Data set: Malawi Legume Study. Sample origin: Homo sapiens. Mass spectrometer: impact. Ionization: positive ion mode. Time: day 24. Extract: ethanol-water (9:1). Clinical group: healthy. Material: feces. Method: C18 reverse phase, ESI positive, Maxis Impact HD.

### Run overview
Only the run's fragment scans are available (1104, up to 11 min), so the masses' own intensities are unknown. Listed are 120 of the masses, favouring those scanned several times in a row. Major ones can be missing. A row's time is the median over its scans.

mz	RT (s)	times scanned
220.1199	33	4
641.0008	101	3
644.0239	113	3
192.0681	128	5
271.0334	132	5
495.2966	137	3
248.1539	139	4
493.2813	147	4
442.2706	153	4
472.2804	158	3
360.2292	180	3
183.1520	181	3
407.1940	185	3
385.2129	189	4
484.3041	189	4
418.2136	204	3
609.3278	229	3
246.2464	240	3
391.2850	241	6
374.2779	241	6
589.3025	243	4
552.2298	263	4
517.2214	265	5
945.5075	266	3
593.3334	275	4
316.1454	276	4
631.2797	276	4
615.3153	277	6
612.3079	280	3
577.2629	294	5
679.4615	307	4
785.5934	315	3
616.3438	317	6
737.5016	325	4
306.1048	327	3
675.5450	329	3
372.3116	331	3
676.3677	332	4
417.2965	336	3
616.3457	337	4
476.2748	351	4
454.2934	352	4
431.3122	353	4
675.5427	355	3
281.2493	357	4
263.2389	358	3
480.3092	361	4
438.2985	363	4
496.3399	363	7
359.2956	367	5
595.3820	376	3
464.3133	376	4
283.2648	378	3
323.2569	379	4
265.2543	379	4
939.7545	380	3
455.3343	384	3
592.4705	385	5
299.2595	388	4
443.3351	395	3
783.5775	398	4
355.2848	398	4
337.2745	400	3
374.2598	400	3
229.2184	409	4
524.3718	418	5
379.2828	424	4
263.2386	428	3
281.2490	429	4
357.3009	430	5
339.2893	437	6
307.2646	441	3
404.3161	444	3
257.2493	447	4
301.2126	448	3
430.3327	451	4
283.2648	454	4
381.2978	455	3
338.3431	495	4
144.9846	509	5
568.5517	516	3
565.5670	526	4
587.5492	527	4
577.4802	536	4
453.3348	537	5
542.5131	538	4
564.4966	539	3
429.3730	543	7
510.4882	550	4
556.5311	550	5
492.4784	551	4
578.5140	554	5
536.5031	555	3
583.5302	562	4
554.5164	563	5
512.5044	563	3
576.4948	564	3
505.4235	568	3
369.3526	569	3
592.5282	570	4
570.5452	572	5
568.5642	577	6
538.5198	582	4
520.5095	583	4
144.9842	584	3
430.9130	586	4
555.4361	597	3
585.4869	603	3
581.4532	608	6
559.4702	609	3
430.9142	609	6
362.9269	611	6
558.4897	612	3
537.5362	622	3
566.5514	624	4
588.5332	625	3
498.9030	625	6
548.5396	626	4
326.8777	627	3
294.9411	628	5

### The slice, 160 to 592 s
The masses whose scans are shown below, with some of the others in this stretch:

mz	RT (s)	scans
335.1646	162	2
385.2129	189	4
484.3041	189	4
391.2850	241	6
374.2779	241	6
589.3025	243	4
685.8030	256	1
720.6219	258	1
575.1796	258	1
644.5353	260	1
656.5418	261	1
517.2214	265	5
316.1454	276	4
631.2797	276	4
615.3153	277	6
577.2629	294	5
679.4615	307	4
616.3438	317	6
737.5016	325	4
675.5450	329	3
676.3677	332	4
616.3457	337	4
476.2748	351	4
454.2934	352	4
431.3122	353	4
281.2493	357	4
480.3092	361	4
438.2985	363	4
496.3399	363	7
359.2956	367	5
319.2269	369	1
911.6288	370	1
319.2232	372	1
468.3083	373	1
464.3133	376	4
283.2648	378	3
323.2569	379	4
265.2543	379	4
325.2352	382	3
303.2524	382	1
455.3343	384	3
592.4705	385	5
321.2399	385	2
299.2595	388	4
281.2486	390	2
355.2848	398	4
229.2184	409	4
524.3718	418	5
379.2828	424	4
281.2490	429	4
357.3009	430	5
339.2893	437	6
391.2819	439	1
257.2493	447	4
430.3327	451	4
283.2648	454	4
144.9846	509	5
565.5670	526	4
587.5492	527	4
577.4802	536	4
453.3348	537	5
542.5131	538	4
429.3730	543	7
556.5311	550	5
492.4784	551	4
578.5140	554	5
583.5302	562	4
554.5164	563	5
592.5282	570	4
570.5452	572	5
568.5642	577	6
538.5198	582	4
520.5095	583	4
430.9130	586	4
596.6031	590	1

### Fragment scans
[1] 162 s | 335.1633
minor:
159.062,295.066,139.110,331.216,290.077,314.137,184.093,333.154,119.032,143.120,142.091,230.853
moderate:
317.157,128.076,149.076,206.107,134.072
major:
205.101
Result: Ion formula probably C17H23N2O5+. A better scan would help confirm this. Estimated probability 0.69.
Structure candidates for C17H22N2O5 [M+H]+, most likely first:
  O=C1COC(c2ccc(NC(=O)C3CCOCC3)cc2)C(CO)N1, p=20%
  not listed, p=80%
Peaks:
  m/z 205.101 C16H13+

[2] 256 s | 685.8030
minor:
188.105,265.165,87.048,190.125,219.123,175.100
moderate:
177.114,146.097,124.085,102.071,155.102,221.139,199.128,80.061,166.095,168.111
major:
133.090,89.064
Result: Small ions: 146.097 C10H12N+. No formula scored well. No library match.

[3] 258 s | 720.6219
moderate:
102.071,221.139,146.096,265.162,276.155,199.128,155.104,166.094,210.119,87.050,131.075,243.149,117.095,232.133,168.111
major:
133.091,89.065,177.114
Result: Small ions: 146.096 C10H12N+. No formula scored well. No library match.

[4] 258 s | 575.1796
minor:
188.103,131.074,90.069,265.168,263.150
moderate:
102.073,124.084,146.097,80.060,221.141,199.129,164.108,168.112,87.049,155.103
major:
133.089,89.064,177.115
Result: Small ions: 164.108 C10H14NO+, 146.097 C10H12N+. No formula scored well. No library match.

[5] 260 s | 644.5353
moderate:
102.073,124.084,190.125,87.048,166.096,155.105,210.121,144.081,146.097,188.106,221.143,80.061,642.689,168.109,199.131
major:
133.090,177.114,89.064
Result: Small ions: 146.097 C10H12N+, 144.081 C10H10N+. No formula scored well. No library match.

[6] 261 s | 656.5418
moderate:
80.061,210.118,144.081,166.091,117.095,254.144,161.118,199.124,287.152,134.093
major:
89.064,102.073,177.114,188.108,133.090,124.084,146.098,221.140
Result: Small ions: 161.118 C8H17O3+, 146.098 C10H12N+, 144.081 C10H10N+. No formula scored well. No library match.

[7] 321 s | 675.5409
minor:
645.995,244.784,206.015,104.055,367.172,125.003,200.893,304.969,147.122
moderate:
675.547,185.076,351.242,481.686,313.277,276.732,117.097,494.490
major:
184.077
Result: Probably SM 32:1;O2, C37H75N2O6P, as [M+H]+. Estimated probability 0.84.
Peaks:
  m/z 184.077 C12H10NO+
  m/z 494.490 C32H64NO2+
  m/z 675.547 precursor

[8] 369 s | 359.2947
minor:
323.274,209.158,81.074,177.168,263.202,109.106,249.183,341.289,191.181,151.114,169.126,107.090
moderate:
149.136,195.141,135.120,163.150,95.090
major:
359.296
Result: Ion formula probably C24H39O2+. A better scan would help confirm this.

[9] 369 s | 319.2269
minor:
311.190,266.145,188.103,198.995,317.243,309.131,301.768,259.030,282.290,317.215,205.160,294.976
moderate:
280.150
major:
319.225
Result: Ion formula probably C20H31O3+. A better scan would help confirm this.

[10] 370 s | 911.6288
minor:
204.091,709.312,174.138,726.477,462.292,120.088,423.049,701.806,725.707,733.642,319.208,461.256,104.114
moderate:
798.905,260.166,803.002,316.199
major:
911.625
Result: Ion formula probably C45H92NaO16+. This ion alone may not settle the call.

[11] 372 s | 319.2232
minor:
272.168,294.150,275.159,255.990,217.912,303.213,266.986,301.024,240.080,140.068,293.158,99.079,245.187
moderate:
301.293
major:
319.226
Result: Composition C18H32NaO3+; not identified further. This ion alone may not settle the call.

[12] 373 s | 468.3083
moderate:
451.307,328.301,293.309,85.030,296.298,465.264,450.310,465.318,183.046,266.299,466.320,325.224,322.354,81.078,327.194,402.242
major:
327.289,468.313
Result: Ion formula probably C22H47NO7P+. Estimated probability 0.80. Likely class: Glycerophospholipids.
Peaks:
  m/z 327.194 C14H32O6P+
  m/z 327.289 C20H39O3+
  m/z 402.242 C20H37NO5P+
  m/z 468.313 precursor

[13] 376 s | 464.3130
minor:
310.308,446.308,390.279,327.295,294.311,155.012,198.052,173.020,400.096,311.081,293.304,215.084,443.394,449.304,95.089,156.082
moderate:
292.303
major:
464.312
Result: Composition C23H47NO6P+; not identified further.

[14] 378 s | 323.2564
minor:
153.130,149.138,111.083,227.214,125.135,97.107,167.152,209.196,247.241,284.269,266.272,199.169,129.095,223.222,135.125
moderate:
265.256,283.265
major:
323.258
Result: Ion formula probably C20H35O3+. A better scan would help confirm this.

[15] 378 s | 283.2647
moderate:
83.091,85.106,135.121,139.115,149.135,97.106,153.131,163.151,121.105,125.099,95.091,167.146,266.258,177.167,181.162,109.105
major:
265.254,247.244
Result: Composition C18H35O2+; not identified further. A better scan would help confirm this. Some main peaks are unassigned, so the spectrum may be mixed.

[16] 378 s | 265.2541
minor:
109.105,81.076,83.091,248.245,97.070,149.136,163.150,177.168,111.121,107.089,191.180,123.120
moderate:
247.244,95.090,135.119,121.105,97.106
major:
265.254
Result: Composition C18H33O+; not identified further. A better scan would help confirm this.

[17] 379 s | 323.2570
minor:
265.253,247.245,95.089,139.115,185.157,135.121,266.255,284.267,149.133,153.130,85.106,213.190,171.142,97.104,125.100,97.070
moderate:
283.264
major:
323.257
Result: Composition C20H35O3+; not identified further. A better scan would help confirm this.

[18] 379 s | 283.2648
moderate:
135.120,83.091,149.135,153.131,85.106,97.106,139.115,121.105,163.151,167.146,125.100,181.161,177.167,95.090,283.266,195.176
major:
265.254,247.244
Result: Probably FA 18:1, C18H34O2, as [M+H]+. Some main peaks are unassigned, so the spectrum may be mixed.

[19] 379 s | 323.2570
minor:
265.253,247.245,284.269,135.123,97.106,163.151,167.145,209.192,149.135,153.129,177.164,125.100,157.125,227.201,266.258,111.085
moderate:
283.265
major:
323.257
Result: Ion formula probably C20H35O3+. A better scan would help confirm this. Estimated probability 0.90.
Structure candidates for C20H34O3 [M+H]+, most likely first:
  oxiren-2-yl (Z)-octadec-9-enoate, CCCCCCCCC=CCCCCCCCC(=O)OC1=CO1, p=19%
  3-[(E)-hexadec-1-enyl]oxolane-2,5-dione, CCCCCCCCCCCCCCC=CC1CC(=O)OC1=O, p=9%
  3-hexadec-8-enyloxolane-2,5-dione, CCCCCCCC=CCCCCCCCC1CC(=O)OC1=O, p=3%
  not listed, p=69%
Peaks:
  m/z 177.164 C13H21+
  m/z 227.201 C14H27O2+
  m/z 265.253 C18H33O+
  m/z 323.257 precursor

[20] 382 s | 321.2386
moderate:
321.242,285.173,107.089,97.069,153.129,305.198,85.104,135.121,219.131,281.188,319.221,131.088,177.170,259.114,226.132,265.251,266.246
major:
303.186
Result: Ion formula probably C18H34NaO3+. A better scan would help confirm this. Some main peaks are unassigned, so the spectrum may be mixed.

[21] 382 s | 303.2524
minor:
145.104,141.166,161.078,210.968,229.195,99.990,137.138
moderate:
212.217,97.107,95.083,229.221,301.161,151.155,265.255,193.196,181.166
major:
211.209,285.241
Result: Composition C17H35O4+; not identified further. Some main peaks are unassigned, so the spectrum may be mixed.

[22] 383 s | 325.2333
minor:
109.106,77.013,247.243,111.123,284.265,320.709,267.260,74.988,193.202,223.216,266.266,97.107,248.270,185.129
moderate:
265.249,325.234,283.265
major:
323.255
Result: Composition C17H34NaO4+; not identified further. This ion alone may not settle the call. Some main peaks are unassigned, so the spectrum may be mixed.

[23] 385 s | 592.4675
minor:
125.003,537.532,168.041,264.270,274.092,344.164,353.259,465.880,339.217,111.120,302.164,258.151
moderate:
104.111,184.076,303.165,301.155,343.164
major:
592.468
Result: Composition C32H67NO6P+; not identified further. A better scan would help confirm this.

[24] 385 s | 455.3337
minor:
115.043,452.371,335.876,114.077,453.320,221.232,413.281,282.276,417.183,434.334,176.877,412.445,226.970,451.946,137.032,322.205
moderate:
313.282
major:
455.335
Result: Ion formula probably C24H48NaO6+. A better scan would help confirm this.

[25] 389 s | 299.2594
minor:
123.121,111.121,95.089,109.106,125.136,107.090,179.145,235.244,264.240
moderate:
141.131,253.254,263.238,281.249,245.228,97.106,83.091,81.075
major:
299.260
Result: Composition C18H35O3+; not identified further. A better scan would help confirm this.

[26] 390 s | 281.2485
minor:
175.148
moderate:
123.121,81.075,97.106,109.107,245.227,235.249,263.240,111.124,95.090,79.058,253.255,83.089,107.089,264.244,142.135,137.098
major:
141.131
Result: Composition C18H33O2+; not identified further. A better scan would help confirm this. Some main peaks are unassigned, so the spectrum may be mixed.

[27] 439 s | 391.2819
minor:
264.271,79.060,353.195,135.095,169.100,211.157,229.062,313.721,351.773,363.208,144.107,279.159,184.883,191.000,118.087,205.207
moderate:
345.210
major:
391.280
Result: Ion formula probably C22H40NaO4+. This ion alone may not settle the call.

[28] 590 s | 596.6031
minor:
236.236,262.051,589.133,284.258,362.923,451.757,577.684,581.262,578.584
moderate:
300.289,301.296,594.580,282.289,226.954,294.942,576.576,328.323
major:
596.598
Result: Ion formula probably C38H78NO3+. A better scan would help confirm this.

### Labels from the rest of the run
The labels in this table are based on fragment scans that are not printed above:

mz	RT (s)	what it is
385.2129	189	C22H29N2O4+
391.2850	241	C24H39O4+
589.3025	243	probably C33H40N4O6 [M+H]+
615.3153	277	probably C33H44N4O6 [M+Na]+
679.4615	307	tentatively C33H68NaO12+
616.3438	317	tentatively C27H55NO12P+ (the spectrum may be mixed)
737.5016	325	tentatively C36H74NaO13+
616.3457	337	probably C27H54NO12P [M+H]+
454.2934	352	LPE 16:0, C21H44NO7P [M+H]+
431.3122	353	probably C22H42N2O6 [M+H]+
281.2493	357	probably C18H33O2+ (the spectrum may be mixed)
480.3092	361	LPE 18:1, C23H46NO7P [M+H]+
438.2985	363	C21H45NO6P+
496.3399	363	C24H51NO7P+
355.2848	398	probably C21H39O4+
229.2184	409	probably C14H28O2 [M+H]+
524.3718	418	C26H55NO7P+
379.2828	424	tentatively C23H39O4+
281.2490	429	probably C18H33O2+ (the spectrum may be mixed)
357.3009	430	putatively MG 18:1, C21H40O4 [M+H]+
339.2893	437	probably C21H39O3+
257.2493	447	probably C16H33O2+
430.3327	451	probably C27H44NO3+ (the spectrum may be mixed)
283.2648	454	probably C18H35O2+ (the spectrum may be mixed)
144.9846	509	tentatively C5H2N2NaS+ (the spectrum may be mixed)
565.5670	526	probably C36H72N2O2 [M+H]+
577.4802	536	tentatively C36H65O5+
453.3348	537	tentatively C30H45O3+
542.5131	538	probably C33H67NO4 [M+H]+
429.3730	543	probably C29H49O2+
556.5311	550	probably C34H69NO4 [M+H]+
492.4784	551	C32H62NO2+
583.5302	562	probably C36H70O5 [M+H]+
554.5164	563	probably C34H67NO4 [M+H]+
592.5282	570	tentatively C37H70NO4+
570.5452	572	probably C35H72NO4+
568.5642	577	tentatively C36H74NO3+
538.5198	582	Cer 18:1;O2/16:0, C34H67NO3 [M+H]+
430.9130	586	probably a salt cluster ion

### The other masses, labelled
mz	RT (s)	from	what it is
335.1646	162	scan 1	tentatively C17H23N2O5+
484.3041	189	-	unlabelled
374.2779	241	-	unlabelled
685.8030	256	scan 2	unlabelled
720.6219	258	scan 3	unlabelled
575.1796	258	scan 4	unlabelled
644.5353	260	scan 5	unlabelled
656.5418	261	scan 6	unlabelled
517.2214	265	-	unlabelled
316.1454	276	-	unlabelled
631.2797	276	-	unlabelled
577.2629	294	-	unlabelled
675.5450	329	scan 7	likely SM 32:1;O2, C37H75N2O6P [M+H]+
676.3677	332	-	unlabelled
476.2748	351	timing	probably [M+Na]+ of the molecule that gives 454.2934 (LPE 16:0)
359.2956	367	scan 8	tentatively C24H39O2+
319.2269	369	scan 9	tentatively C20H31O3+
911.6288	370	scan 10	tentatively C45H92NaO16+
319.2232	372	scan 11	probably C18H32NaO3+
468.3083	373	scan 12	tentatively C22H47NO7P+
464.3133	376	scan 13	probably C23H47NO6P+
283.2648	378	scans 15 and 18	likely FA 18:1, C18H34O2 [M+H]+ (the spectrum may be mixed)
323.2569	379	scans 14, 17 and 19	tentatively C20H35O3+
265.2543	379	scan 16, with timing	probably [M+H-H2O]+ of the molecule that gives 283.2648 (likely FA 18:1)
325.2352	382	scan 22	probably C17H34NaO4+ (the spectrum may be mixed)
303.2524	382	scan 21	probably C17H35O4+ (the spectrum may be mixed)
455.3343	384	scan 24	tentatively C24H48NaO6+
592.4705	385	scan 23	probably C32H67NO6P+
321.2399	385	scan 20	tentatively C18H34NaO3+ (the spectrum may be mixed)
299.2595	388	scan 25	probably C18H35O3+
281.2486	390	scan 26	probably C18H33O2+ (the spectrum may be mixed)
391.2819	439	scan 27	tentatively C22H40NaO4+
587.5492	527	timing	probably [M+Na]+ of the molecule that gives 565.5670 (C36H72N2O2)
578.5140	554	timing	probably [M+Na]+ of the molecule that gives 556.5311 (C34H69NO4)
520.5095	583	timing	probably [M+H-H2O]+ of the molecule that gives 538.5198 (Cer 18:1;O2/16:0)
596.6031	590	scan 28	tentatively C38H78NO3+

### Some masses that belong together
- At 352 s, 2 masses probably come from one molecule, LPE 16:0 (C21H44NO7P): 454.2934 [M+H]+ and 476.2748 [M+Na]+.
- At 378 s, 2 masses probably come from one molecule, likely FA 18:1 (C18H34O2): 283.2648 [M+H]+ and 265.2543 [M+H-H2O]+.
- At 526 s, 2 masses probably come from one molecule, C36H72N2O2: 565.5670 [M+H]+ and 587.5492 [M+Na]+.
- At 550 s, 2 masses probably come from one molecule, C34H69NO4: 556.5311 [M+H]+ and 578.5140 [M+Na]+.
- At 582 s, 2 masses probably come from one molecule, Cer 18:1;O2/16:0 (C34H67NO3): 538.5198 [M+H]+ and 520.5095 [M+H-H2O]+.